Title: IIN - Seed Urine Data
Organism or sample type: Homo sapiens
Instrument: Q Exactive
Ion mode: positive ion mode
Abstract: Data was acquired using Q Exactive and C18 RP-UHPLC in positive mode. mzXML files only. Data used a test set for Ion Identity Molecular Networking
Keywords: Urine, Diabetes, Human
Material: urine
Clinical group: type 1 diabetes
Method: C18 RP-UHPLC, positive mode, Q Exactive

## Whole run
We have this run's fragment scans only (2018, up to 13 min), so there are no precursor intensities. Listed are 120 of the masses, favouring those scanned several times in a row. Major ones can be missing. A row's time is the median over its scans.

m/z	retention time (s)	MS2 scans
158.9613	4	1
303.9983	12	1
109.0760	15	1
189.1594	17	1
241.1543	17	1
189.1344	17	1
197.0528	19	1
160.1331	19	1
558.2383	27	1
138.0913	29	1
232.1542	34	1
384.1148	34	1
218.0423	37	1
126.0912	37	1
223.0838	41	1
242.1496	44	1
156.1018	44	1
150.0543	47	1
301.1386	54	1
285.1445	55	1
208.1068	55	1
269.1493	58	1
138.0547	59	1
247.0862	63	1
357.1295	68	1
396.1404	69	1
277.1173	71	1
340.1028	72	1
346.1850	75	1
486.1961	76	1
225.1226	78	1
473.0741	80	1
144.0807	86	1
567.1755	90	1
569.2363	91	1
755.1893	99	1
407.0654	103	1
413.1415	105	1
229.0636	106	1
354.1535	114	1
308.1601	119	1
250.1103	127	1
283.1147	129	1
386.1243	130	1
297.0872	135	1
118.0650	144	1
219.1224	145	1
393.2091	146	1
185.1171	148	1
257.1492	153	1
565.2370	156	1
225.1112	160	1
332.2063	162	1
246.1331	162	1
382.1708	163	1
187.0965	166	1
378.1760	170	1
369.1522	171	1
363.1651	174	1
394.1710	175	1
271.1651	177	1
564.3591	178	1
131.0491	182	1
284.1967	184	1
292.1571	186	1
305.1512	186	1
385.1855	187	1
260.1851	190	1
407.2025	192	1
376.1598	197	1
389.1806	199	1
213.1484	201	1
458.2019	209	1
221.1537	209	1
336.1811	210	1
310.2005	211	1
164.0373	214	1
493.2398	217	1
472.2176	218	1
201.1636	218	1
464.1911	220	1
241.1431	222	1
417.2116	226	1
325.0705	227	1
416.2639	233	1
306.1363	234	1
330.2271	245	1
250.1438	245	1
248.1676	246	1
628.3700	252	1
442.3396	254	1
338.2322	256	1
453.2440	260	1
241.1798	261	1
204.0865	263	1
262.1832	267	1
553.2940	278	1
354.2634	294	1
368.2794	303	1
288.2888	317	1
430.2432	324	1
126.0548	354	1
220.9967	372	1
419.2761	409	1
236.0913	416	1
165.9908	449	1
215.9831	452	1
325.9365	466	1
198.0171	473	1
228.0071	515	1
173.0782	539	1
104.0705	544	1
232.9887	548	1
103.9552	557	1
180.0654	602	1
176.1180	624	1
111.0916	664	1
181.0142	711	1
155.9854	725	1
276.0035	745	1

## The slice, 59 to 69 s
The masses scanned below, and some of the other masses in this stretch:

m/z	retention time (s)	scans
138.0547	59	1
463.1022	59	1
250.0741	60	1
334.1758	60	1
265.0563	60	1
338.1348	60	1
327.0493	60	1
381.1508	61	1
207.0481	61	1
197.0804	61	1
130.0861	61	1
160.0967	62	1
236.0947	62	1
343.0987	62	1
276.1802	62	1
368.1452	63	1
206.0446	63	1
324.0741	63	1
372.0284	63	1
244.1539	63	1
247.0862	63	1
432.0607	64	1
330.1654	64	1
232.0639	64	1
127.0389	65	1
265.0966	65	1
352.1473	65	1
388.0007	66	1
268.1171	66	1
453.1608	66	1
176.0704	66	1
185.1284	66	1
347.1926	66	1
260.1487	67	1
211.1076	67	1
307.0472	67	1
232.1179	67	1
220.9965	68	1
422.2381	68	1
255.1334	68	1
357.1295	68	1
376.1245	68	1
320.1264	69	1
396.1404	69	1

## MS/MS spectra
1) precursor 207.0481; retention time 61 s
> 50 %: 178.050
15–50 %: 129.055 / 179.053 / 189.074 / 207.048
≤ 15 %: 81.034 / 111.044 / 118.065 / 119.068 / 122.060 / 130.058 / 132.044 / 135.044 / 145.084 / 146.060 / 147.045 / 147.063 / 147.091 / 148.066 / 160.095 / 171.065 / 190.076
Likely xanthurenic acid, O=C(O)c1cc(O)c2cccc(O)c2n1 (C10H7NO4, [M+H]+). Likely class: Quinolines and derivatives. What was isolated is the M+1 isotope of that ion.

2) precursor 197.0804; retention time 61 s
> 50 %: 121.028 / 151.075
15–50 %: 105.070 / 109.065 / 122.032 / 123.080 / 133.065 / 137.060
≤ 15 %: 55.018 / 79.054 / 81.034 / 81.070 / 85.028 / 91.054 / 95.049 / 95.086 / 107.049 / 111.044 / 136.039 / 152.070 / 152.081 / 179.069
The ion is C10H13O4+.
Fragment ions:
- 151.075 C9H11O2+ (loss of CH2O2)
- 137.060 C8H9O2+ (loss of C2H4O2)
- 133.065 C9H9O+ (loss of CH2O2 + H2O)
- 123.080 C8H11O+ (loss of C2H2O3)
- 121.028 C7H5O2+ (loss of C3H8O2)
- 111.044 C6H7O2+ (loss of C4H6O2)
- 109.065 C7H9O+ (loss of C3H4O3)
- 107.049 C7H7O+ (loss of C3H6O3)
- 105.070 C8H9+ (loss of C2H4O4)
- 95.086 C7H11+
- 95.049 C6H7O+
- 91.054 C7H7+
- 85.028 C4H5O2+
- 81.070 C6H9+
- 81.034 C5H5O+
- 79.054 C6H7+
- 55.018 C3H3O+

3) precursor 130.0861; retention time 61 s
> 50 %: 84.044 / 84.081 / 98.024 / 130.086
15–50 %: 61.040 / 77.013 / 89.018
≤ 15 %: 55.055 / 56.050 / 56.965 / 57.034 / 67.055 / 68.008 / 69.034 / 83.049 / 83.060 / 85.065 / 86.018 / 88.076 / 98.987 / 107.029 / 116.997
Likely formula C6H11NO2 ([M+H]+, ion C6H12NO2+).
Fragment ions:
- 130.086 C6H12NO2+ (precursor)
- 88.076 C4H10NO+ (loss of C2H2O)
- 85.065 C5H9O+ (loss of CH3NO)
- 84.081 C5H10N+ (loss of CH2O2)
- 84.044 C4H6NO+ (loss of C2H6O)
- 83.049 C5H7O+ (loss of CH5NO)
- 69.034 C4H5O+ (loss of C2H7NO)
- 67.055 C5H7+ (loss of CH5NO2)
- 57.034 C3H5O+ (loss of C3H7NO)
- 56.050 C3H6N+ (loss of C3H6O2)
- 55.055 C4H7+ (loss of C2H5NO2)

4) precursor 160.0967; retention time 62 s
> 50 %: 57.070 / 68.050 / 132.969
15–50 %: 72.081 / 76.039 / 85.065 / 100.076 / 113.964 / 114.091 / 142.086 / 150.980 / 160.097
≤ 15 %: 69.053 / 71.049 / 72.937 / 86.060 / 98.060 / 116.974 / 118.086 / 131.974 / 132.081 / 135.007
Likely formula C7H13NO3 ([M+H]+, ion C7H14NO3+). Likely class: Carboxylic acids and derivatives.
Possible structures for C7H13NO3 [M+H]+ (probability):
- 10% Gly-C5:0, CCCCC(=O)NCC(=O)O
- 90% other
Fragment ions:
- 160.097 C7H14NO3+ (precursor)
- 142.086 C7H12NO2+ (loss of H2O)
- 118.086 C5H12NO2+ (loss of C2H2O)
- 114.091 C6H12NO+ (loss of CH2O2)
- 100.076 C5H10NO+ (loss of C2H4O2)
- 98.060 C5H8NO+ (loss of C2H6O2)
- 86.060 C4H8NO+ (loss of C3H6O2)
- 85.065 C5H9O+ (loss of C2H5NO2)
- 76.039 C2H6NO2+ (loss of C5H8O)
- 72.081 C4H10N+ (loss of C3H4O3)
- 71.049 C4H7O+ (loss of C3H7NO2)
- 68.050 C4H6N+ (loss of C3H8O3)
- 57.070 C4H9+

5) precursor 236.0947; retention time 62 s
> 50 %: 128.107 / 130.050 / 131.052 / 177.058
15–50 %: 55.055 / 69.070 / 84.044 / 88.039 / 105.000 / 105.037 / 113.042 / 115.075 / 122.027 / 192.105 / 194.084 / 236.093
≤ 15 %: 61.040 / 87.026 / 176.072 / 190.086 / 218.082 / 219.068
Likely formula C9H17NO4S ([M+H]+, ion C9H18NO4S+). Likely class: Carboxylic acids and derivatives.
Possible structures for C9H17NO4S [M+H]+ (probability):
- 12% 2-acetamido-3-(4-hydroxybutan-2-ylsulfanyl)propanoic acid, CC(=O)NC(CSC(C)CCO)C(=O)O
- 5% CC(=O)NC(CSCC(C)CO)C(=O)O
- 83% other
Fragment ions:
- 236.093 C9H18NO4S+ (precursor)
- 219.068 C9H15O4S+ (loss of NH3)
- 194.084 C7H16NO3S+ (loss of C2H2O)
- 192.105 C8H18NO2S+ (loss of CO2)
- 177.058 C7H13O3S+ (loss of C2H5NO)
- 131.052 C6H11OS+
- 130.050 C5H8NO3+
- 128.107 C7H14NO+
- 122.027 C3H8NO2S+
- 115.075 C6H11O2+
- 113.042 C6H9S+
- 105.037 C4H9OS+
- 105.000 C3H5O2S+
- 88.039 C3H6NO2+
- 87.026 C4H7S+
- 84.044 C4H6NO+
- 69.070 C5H9+
- 55.055 C4H7+

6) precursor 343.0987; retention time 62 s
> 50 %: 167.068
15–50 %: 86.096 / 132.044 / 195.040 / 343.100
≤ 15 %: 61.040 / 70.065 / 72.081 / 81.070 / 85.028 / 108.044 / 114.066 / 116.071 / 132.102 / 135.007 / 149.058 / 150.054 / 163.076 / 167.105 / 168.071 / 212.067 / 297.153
Mass differences fit C6H8O6 to 167.068. Small ions: 114.066 C4H8N3O+, 86.096 C5H12N+, 85.028 C4H5O2+.

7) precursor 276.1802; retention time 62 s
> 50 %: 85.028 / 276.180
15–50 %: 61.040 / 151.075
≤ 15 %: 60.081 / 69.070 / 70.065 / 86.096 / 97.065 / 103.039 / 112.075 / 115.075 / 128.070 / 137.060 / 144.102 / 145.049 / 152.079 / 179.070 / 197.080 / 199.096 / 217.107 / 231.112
acylcarnitine; CAR 6:0;O; C13H25NO5; [M+H]+.
Fragment ions:
- 276.180 C13H26NO5+ (precursor)
- 217.107 C10H17O5+ (loss of C3H9N)
- 199.096 C10H15O4+
- 151.075 C9H11O2+
- 145.049 C6H9O4+
- 137.060 C8H9O2+
- 128.070 C6H10NO2+
- 115.075 C6H11O2+
- 103.039 C4H7O3+
- 85.028 C4H5O2+
- 70.065 C4H8N+
- 69.070 C5H9+
- 60.081 C3H10N+

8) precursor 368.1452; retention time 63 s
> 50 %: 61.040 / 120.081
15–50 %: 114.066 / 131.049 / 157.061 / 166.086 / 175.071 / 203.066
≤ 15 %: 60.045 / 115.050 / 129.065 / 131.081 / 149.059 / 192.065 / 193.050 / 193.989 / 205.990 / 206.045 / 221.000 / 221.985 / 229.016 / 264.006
Tentatively Asp-Ser-Phe, NC(CC(=O)O)C(=O)NC(CO)C(=O)NC(Cc1ccccc1)C(=O)O or a related isomer (C16H21N3O7, [M+H]+).
Possible structures for C16H21N3O7 [M+H]+ (probability):
- 6% Asp-Ser-Phe, NC(CC(=O)O)C(=O)NC(CO)C(=O)NC(Cc1ccccc1)C(=O)O
- 5% Ser-Asp-Phe, NC(CO)C(=O)NC(CC(=O)O)C(=O)NC(Cc1ccccc1)C(=O)O
- 89% other
Fragment ions:
- 203.066 C7H11N2O5+
- 193.050 C10H9O4+
- 192.065 C10H10NO3+
- 175.071 C6H11N2O4+
- 166.086 C9H12NO2+
- 157.061 C6H9N2O3+
- 149.059 C9H9O2+
- 131.081 C5H11N2O2+
- 131.049 C9H7O+
- 129.065 C5H9N2O2+
- 120.081 C8H10N+
- 115.050 C4H7N2O2+
- 114.066 C4H8N3O+
- 60.045 C2H6NO+

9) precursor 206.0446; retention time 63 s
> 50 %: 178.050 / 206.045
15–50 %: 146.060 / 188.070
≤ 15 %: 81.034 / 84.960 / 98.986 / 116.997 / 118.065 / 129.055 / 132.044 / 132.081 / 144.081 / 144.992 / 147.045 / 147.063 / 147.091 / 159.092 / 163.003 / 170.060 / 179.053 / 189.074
Likely xanthurenic acid, O=C(O)c1cc(O)c2cccc(O)c2n1 (C10H7NO4, [M+H]+). Likely class: Quinolines and derivatives.
Possible structures for C10H7NO4 [M+H]+ (probability):
- 75% xanthurenic acid, O=C(O)c1cc(O)c2cccc(O)c2n1
- 25% other
Fragment ions:
- 206.045 C10H8NO4+ (precursor)
- 178.050 C9H8NO3+ (loss of CO)
- 118.065 C8H8N+ (loss of C2O4)

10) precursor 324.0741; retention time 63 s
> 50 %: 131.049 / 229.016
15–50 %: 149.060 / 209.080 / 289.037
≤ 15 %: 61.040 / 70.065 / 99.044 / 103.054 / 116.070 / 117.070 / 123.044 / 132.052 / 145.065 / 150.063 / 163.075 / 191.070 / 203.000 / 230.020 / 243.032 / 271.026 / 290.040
Likely formula C11H14O8S ([M+NH4]+, ion C11H18NO8S+).
Possible structures for C11H14O8S [M+NH4]+ (probability):
- 25% 4-hydroxy-5-(4-hydroxy-3-sulfooxyphenyl)pentanoic acid, O=C(O)CCC(O)Cc1ccc(O)c(OS(=O)(=O)O)c1
- 7% 4-Hydroxy-5-(3',4'-dihydroxyphenyl)-valeric acid 4'-sulfate, O=C(O)CCC(O)Cc1ccc(OS(=O)(=O)O)c(O)c1
- 3% 4-hydroxy-5-(dihydroxyphenyl)-valeric acid-O-sulphate, O=C(CCC(O)Cc1ccc(O)c(O)c1)OS(=O)(=O)O
- 65% other
Fragment ions:
- 289.037 C11H13O7S+ (loss of H2O + NH3)
- 271.026 C11H11O6S+ (loss of 2 H2O + NH3)
- 243.032 C10H11O5S+
- 229.016 C9H9O5S+
- 203.000 C7H7O5S+
- 163.075 C10H11O2+
- 149.060 C9H9O2+
- 145.065 C10H9O+
- 131.049 C9H7O+
- 123.044 C7H7O2+
- 117.070 C9H9+

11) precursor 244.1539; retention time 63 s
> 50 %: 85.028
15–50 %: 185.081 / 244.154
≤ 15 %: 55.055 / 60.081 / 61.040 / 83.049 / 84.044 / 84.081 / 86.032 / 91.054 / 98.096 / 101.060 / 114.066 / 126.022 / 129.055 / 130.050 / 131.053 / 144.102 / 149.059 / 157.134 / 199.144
The ion is C12H22NO4+. Likely class: Fatty Acyls.
Fragment ions:
- 244.154 C12H22NO4+ (precursor)
- 185.081 C9H13O4+ (loss of C3H9N)
- 130.050 C5H8NO3+
- 101.060 C5H9O2+
- 98.096 C6H12N+
- 85.028 C4H5O2+
- 84.081 C5H10N+
- 83.049 C5H7O+
- 60.081 C3H10N+

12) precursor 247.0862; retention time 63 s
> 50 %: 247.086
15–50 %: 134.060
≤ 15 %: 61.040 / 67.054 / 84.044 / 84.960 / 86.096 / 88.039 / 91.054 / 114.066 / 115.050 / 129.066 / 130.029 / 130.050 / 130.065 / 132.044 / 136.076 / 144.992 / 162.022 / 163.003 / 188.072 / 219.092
Ion formula probably C16H11N2O+. Another ion of the same compound would help confirm this.

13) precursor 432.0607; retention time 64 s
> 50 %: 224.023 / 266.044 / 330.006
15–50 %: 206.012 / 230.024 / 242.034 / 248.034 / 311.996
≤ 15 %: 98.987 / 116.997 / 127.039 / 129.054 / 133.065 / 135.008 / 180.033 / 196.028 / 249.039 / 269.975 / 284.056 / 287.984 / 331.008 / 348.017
Small ions: 127.039 C6H7O3+. Ranked ion formulas (unconfirmed): C18H20Cl2NO7+ 0.46.

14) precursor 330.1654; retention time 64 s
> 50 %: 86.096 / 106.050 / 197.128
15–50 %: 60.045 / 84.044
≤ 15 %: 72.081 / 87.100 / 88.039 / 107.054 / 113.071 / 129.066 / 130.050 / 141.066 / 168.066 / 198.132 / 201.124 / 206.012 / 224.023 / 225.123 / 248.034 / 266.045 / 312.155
The ion is C14H24N3O6+. Likely class: Carboxylic acids and derivatives.
Possible structures (probability):
- 12% Glu-Leu-Ser, CC(C)CC(NC(=O)C(N)CCC(=O)O)C(=O)NC(CO)C(=O)O as [M+H-H2O]+
- 7% CC(C)CC(NC(=O)C1CCC(=O)N1)C(=O)NC(CO)C(=O)O as [M+H]+ (in silico)
- 4% Glu-Ile-Ser, CCC(C)C(NC(=O)C(N)CCC(=O)O)C(=O)NC(CO)C(=O)O as [M+H-H2O]+
- 77% other
Fragment ions:
- 312.155 C14H22N3O5+ (loss of H2O)
- 225.123 C11H17N2O3+
- 197.128 C10H17N2O2+
- 141.066 C6H9N2O2+
- 129.066 C5H9N2O2+
- 106.050 C3H8NO3+
- 88.039 C3H6NO2+
- 86.096 C5H12N+
- 84.044 C4H6NO+
- 60.045 C2H6NO+

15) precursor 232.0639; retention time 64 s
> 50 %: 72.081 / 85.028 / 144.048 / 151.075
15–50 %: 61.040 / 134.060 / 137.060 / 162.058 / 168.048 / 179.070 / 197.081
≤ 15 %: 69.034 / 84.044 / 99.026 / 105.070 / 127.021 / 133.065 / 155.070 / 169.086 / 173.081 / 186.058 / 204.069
The ion is C9H14NO4S+.
Possible structures for C9H15NO5S [M+H-H2O]+ (probability):
- 7% CC(=O)NC(CSCC(C)C(=O)O)C(=O)O
- 3% CC(=O)NC(CSCCCC(=O)O)C(=O)O (in silico)
- 90% other
Fragment ions:
- 204.069 C8H14NO3S+ (loss of CO)
- 186.058 C8H12NO2S+ (loss of CH2O2)
- 173.081 C8H13O4+ (loss of CHNS)
- 169.086 C9H13O3+ (loss of HNOS)
- 168.048 C8H10NOS+ (loss of CH2O2 + H2O)
- 162.058 C6H12NO2S+ (loss of C3H2O2)
- 155.070 C8H11O3+ (loss of CH3NOS)
- 151.075 C9H11O2+ (loss of H3NO2S)
- 144.048 C6H10NOS+ (loss of C3H4O3)
- 137.060 C8H9O2+ (loss of CH5NO2S)
- 134.060 C8H8NO+
- 133.065 C9H9O+
- 127.021 C6H7OS+
- 105.070 C8H9+
- 99.026 C5H7S+
- 85.028 C4H5O2+
- 84.044 C4H6NO+
- 72.081 C4H10N+
- 69.034 C4H5O+

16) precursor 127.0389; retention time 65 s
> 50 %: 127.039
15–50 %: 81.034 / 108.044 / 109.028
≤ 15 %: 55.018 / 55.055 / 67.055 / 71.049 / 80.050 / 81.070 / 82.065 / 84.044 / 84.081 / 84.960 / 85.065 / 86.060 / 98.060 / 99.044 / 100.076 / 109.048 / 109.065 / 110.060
Mass differences fit H2O to 109.028, CO to 99.044, CH2O2 to 81.034. Small ions: 109.028 C6H5O2+, 99.044 C5H7O2+, 81.034 C5H5O+, 71.049 C4H7O+, 67.055 C5H7+, 55.055 C4H7+, 55.018 C3H3O+.

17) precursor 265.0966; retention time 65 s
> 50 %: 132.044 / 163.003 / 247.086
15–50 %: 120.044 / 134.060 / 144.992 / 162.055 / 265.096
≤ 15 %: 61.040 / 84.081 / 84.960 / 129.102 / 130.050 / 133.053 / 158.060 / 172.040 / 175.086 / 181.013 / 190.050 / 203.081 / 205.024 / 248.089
Likely formula C16H12N2O2 ([M+H]+, ion C16H13N2O2+).
Possible structures for C16H12N2O2 [M+H]+ (probability):
- 29% 2-(3-oxo-1,2-dihydroindol-2-yl)-1,2-dihydroindol-3-one, O=C1c2ccccc2NC1C1Nc2ccccc2C1=O
- 5% 3-(2-oxo-1,3-dihydroindol-3-yl)-1,3-dihydroindol-2-one, O=C1Nc2ccccc2C1C1C(=O)Nc2ccccc21
- 4% 1-(3-oxo-1,2-dihydroindol-2-yl)-2H-indol-3-one, O=C1CN(C2Nc3ccccc3C2=O)c2ccccc21
- 62% other
Fragment ions:
- 265.096 C16H13N2O2+ (precursor)
- 247.086 C16H11N2O+ (loss of H2O)
- 172.040 C10H6NO2+ (loss of C6H7N)
- 162.055 C9H8NO2+
- 158.060 C10H8NO+
- 134.060 C8H8NO+
- 133.053 C8H7NO+•
- 132.044 C8H6NO+
- 120.044 C7H6NO+

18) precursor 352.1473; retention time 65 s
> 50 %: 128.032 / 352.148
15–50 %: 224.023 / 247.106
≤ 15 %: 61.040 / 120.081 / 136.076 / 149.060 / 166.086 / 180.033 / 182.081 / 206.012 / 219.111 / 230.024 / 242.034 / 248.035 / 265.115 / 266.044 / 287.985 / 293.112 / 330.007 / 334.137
Likely formula C14H23N3O6 ([M+Na]+, ion C14H23N3NaO6+).
Fragment ions:
- 352.148 C14H23N3NaO6+ (precursor)
- 334.137 C14H21N3NaO5+ (loss of H2O)
- 293.112 C14H17N2O5+
- 265.115 C11H18N2NaO4+ (loss of C3H5NO2)
- 247.106 C11H16N2NaO3+
- 219.111 C10H16N2NaO2+
- 182.081 C9H12NO3+
- 166.086 C9H12NO2+
- 149.060 C9H9O2+
- 136.076 C8H10NO+
- 128.032 C3H7NNaO3+
- 120.081 C8H10N+

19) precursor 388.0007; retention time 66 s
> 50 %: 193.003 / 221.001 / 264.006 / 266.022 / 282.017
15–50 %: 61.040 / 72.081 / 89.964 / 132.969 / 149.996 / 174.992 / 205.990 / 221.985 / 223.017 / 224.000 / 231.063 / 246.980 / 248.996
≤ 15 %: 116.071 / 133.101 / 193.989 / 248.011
Probably not a sample metabolite as such: iron adduct ion, FeC18H10N3O4+.

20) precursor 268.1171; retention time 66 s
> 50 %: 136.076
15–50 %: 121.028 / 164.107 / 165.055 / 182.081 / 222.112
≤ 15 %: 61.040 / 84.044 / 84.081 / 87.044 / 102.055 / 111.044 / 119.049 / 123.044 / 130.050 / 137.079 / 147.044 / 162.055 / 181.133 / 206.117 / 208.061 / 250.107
Tentatively O=C(CCCO)NC(Cc1ccc(O)cc1)C(=O)O or a related isomer (C13H17NO5, [M+H]+). Likely class: Carboxylic acids and derivatives.
Fragment ions:
- 222.112 C12H16NO3+ (loss of CH2O2)
- 206.117 C12H16NO2+ (loss of CH2O3)
- 182.081 C9H12NO3+ (loss of C4H6O2)
- 165.055 C9H9O3+
- 164.107 C10H14NO+
- 136.076 C8H10NO+
- 130.050 C5H8NO3+
- 123.044 C7H7O2+
- 121.028 C7H5O2+
- 119.049 C8H7O+
- 111.044 C6H7O2+
- 84.081 C5H10N+
- 84.044 C4H6NO+

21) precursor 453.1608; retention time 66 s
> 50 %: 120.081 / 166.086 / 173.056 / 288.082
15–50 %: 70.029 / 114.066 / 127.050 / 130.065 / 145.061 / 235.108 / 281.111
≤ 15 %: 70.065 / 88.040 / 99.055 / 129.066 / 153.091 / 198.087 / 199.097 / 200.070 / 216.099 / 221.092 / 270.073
Likely formula C19H24N4O9 ([M+H]+, ion C19H25N4O9+).
Possible structures for C19H24N4O9 [M+H]+ (probability):
- 7% NCC(=O)NC(CC(=O)O)C(=O)NC(CC(=O)O)C(=O)NC(Cc1ccccc1)C(=O)O (in silico)
- 4% NC(CC(=O)O)C(=O)NCC(=O)NC(CC(=O)O)C(=O)NC(Cc1ccccc1)C(=O)O (in silico)
- 89% other
Fragment ions:
- 288.082 C10H14N3O7+
- 270.073 C10H12N3O6+
- 235.108 C12H15N2O3+
- 221.092 C11H13N2O3+
- 200.070 C12H10NO2+
- 199.097 C10H15O4+
- 198.087 C8H12N3O3+
- 173.056 C6H9N2O4+
- 166.086 C9H12NO2+
- 153.091 C9H13O2+
- 145.061 C5H9N2O3+
- 130.065 C9H8N+
- 129.066 C5H9N2O2+
- 127.050 C5H7N2O2+
- 120.081 C8H10N+
- 114.066 C4H8N3O+
- 99.055 C4H7N2O+
- 88.040 C3H6NO2+
- 70.065 C4H8N+
- 70.029 C3H4NO+

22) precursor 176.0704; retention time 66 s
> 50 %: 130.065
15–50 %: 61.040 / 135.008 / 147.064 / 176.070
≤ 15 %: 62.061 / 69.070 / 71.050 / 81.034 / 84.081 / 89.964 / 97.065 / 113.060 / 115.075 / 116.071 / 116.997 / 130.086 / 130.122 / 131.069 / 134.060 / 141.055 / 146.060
The ion is C10H10NO2+. Possibly formed in the source.
Fragment ions:
- 176.070 C10H10NO2+ (precursor)
- 146.060 C9H8NO+ (loss of CH2O)
- 134.060 C8H8NO+ (loss of C2H2O)
- 130.065 C9H8N+ (loss of CH2O2)
- 81.034 C5H5O+ (loss of C5H5NO)
- 71.050 C4H7O+

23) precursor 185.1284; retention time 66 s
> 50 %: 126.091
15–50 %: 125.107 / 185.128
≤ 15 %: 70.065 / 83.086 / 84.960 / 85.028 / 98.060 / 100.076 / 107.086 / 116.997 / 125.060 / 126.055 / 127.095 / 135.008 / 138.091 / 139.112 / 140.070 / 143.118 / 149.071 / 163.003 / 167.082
Tentatively N-[3-(2-oxopyrrolidin-1-yl)propyl]acetamide, CC(=O)NCCCN1CCCC1=O or a related isomer (C9H16N2O2, [M+H]+).
Possible structures for C9H16N2O2 [M+H]+ (probability):
- 48% N-[3-(2-oxopyrrolidin-1-yl)propyl]acetamide, CC(=O)NCCCN1CCCC1=O
- 52% other
Fragment ions:
- 185.128 C9H17N2O2+ (precursor)
- 143.118 C7H15N2O+ (loss of C2H2O)
- 126.091 C7H12NO+ (loss of C2H5NO)
- 125.107 C7H13N2+ (loss of C2H4O2)
- 100.076 C5H10NO+ (loss of C4H7NO)
- 98.060 C5H8NO+ (loss of C4H9NO)
- 85.028 C4H5O2+

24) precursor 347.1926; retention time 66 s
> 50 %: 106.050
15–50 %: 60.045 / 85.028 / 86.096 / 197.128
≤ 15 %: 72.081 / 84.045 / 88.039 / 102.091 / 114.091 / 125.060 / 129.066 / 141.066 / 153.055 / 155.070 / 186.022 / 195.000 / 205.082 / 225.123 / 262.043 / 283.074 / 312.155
Comes out with scan 18, and the two masses fit one molecule, C14H23N3O6, as [M+Na]+ there and [M+NH4]+ here. So this ion is probably C14H27N4O6+.
Possible structures (probability):
- 5% Gln-Ile-Ser, CCC(C)C(NC(=O)C(N)CCC(N)=O)C(=O)NC(CO)C(=O)O as [M+H]+
- 5% Gln-Leu-Ser, CC(C)CC(NC(=O)C(N)CCC(N)=O)C(=O)NC(CO)C(=O)O as [M+H]+
- 4% CC(C)CC(NC(=O)C1CCC(=O)N1)C(=O)NC(CO)C(=O)O as [M+NH4]+ (in silico)
- 86% other
Fragment ions:
- 312.155 C14H22N3O5+ (loss of H2O + NH3)
- 225.123 C11H17N2O3+
- 205.082 C7H13N2O5+
- 197.128 C10H17N2O2+
- 155.070 C8H11O3+
- 153.055 C8H9O3+
- 141.066 C6H9N2O2+
- 114.091 C6H12NO+
- 106.050 C3H8NO3+
- 102.091 C5H12NO+
- 88.039 C3H6NO2+
- 86.096 C5H12N+
- 85.028 C4H5O2+
- 84.045 C4H6NO+
- 72.081 C4H10N+
- 60.045 C2H6NO+

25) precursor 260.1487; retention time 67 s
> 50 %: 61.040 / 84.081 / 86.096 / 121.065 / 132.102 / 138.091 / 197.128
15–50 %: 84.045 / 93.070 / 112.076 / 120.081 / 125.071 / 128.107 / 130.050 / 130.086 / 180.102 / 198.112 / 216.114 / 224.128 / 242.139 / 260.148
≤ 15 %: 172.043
Likely formula C12H21NO5 ([M+H]+, ion C12H22NO5+). Likely class: Carboxylic acids and derivatives.
Fragment ions:
- 260.148 C12H22NO5+ (precursor)
- 242.139 C12H20NO4+ (loss of H2O)
- 224.128 C12H18NO3+ (loss of 2 H2O)
- 198.112 C10H16NO3+ (loss of C2H6O2)
- 180.102 C10H14NO2+
- 138.091 C8H12NO+
- 132.102 C6H14NO2+
- 130.086 C6H12NO2+
- 130.050 C5H8NO3+
- 128.107 C7H14NO+
- 121.065 C8H9O+
- 120.081 C8H10N+
- 112.076 C6H10NO+
- 93.070 C7H9+
- 86.096 C5H12N+
- 84.081 C5H10N+
- 84.045 C4H6NO+

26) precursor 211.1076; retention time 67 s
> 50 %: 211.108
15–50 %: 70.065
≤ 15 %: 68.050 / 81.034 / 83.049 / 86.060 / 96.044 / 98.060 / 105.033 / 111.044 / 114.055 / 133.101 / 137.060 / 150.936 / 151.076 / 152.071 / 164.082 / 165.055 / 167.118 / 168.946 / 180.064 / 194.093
Tentatively Cyclic-Pro-hyp, O=C1C2CC(O)CN2C(=O)C2CCCN12 or a related isomer (C10H14N2O3, [M+H]+). Likely class: Carboxylic acids and derivatives.
Fragment ions:
- 211.108 C10H15N2O3+ (precursor)
- 165.055 C9H9O3+ (loss of CH6N2)
- 137.060 C8H9O2+ (loss of C2H6N2O)
- 114.055 C5H8NO2+ (loss of C5H7NO)
- 111.044 C6H7O2+
- 105.033 C7H5O+
- 98.060 C5H8NO+
- 96.044 C5H6NO+
- 86.060 C4H8NO+
- 70.065 C4H8N+

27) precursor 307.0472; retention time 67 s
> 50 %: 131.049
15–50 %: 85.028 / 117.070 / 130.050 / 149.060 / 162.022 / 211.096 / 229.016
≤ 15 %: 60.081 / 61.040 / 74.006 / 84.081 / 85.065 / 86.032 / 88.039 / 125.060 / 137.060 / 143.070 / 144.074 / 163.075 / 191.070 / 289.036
Ranked ion formulas (unconfirmed): C13H12N2O5P+ 0.75; C14H12ClN2O4+ 0.12; C10H12N4NaO4S+ 0.12. If right, neutral C13H11N2O5P, [M+H]+. Under C13H12N2O5P+: fragment formulas: 289.036 C13H10N2O4P+, 163.075 C10H11O2+, 149.060 C9H9O2+, 137.060 C8H9O2+, 131.049 C9H7O+, 125.060 C7H9O2+, 117.070 C9H9+, 88.039 C3H6NO2+, 85.028 C4H5O2+.

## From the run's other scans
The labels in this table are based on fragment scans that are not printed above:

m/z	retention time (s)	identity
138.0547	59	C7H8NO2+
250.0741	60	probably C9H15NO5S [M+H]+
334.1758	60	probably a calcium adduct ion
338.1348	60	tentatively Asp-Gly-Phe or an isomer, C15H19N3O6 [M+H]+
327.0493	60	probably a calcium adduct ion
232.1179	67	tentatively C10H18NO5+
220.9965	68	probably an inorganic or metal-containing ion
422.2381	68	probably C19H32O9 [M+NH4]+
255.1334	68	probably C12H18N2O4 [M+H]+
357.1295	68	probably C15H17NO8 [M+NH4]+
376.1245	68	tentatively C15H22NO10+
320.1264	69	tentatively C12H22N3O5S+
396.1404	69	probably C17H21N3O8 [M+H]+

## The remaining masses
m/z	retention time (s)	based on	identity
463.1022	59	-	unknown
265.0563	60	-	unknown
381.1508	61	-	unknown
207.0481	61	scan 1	perhaps an isotope peak of C10H8NO4+
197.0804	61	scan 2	C10H13O4+
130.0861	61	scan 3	probably C6H11NO2 [M+H]+
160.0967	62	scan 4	probably C7H13NO3 [M+H]+
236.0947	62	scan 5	probably C9H17NO4S [M+H]+
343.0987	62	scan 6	unknown
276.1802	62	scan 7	CAR 6:0;O, C13H25NO5 [M+H]+
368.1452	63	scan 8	tentatively Asp-Ser-Phe or an isomer, C16H21N3O7 [M+H]+
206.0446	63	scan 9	likely xanthurenic acid, C10H7NO4 [M+H]+
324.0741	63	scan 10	probably C11H14O8S [M+NH4]+
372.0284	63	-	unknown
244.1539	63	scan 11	C12H22NO4+
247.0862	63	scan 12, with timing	probably [M+H-H2O]+ of the molecule that gives 265.0966 (C16H12N2O2)
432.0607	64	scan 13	unknown
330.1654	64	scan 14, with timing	probably [M+H]+ of the molecule that gives 347.1926 (C14H23N3O6)
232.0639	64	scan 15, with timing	probably [M+H-H2O]+ of the molecule that gives 250.0741 (C9H15NO5S)
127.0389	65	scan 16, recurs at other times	unknown (perhaps background, or a peak's tail)
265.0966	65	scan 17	probably C16H12N2O2 [M+H]+
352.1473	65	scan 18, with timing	probably [M+Na]+ of the molecule that gives 347.1926 (C14H23N3O6)
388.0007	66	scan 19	probably an iron adduct ion
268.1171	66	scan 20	tentatively O=C(CCCO)NC(Cc1ccc(O)cc1)C(=O)O or an isomer, C13H17NO5 [M+H]+
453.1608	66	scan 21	probably C19H24N4O9 [M+H]+
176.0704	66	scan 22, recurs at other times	C10H10NO2+ (perhaps background, or a peak's tail)
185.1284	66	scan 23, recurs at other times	tentatively N-[3-(2-oxopyrrolidin-1-yl)propyl]acetamide or an isomer, C9H16N2O2 [M+H]+ (perhaps background, or a peak's tail)
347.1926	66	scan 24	probably C14H23N3O6 [M+NH4]+
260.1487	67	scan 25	probably C12H21NO5 [M+H]+
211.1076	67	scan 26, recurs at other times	tentatively Cyclic-Pro-hyp or an isomer, C10H14N2O3 [M+H]+ (perhaps background, or a peak's tail)
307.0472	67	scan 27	unknown

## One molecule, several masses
- At 60 s, 2 masses probably come from one molecule, C9H15NO5S: 250.0741 [M+H]+ and 232.0639 [M+H-H2O]+.
- At 65 s, 2 masses probably come from one molecule, C16H12N2O2: 265.0966 [M+H]+ and 247.0862 [M+H-H2O]+.
- At 66 s, 3 masses probably come from one molecule, C14H23N3O6: 347.1926 [M+NH4]+, 330.1654 [M+H]+ and 352.1473 [M+Na]+.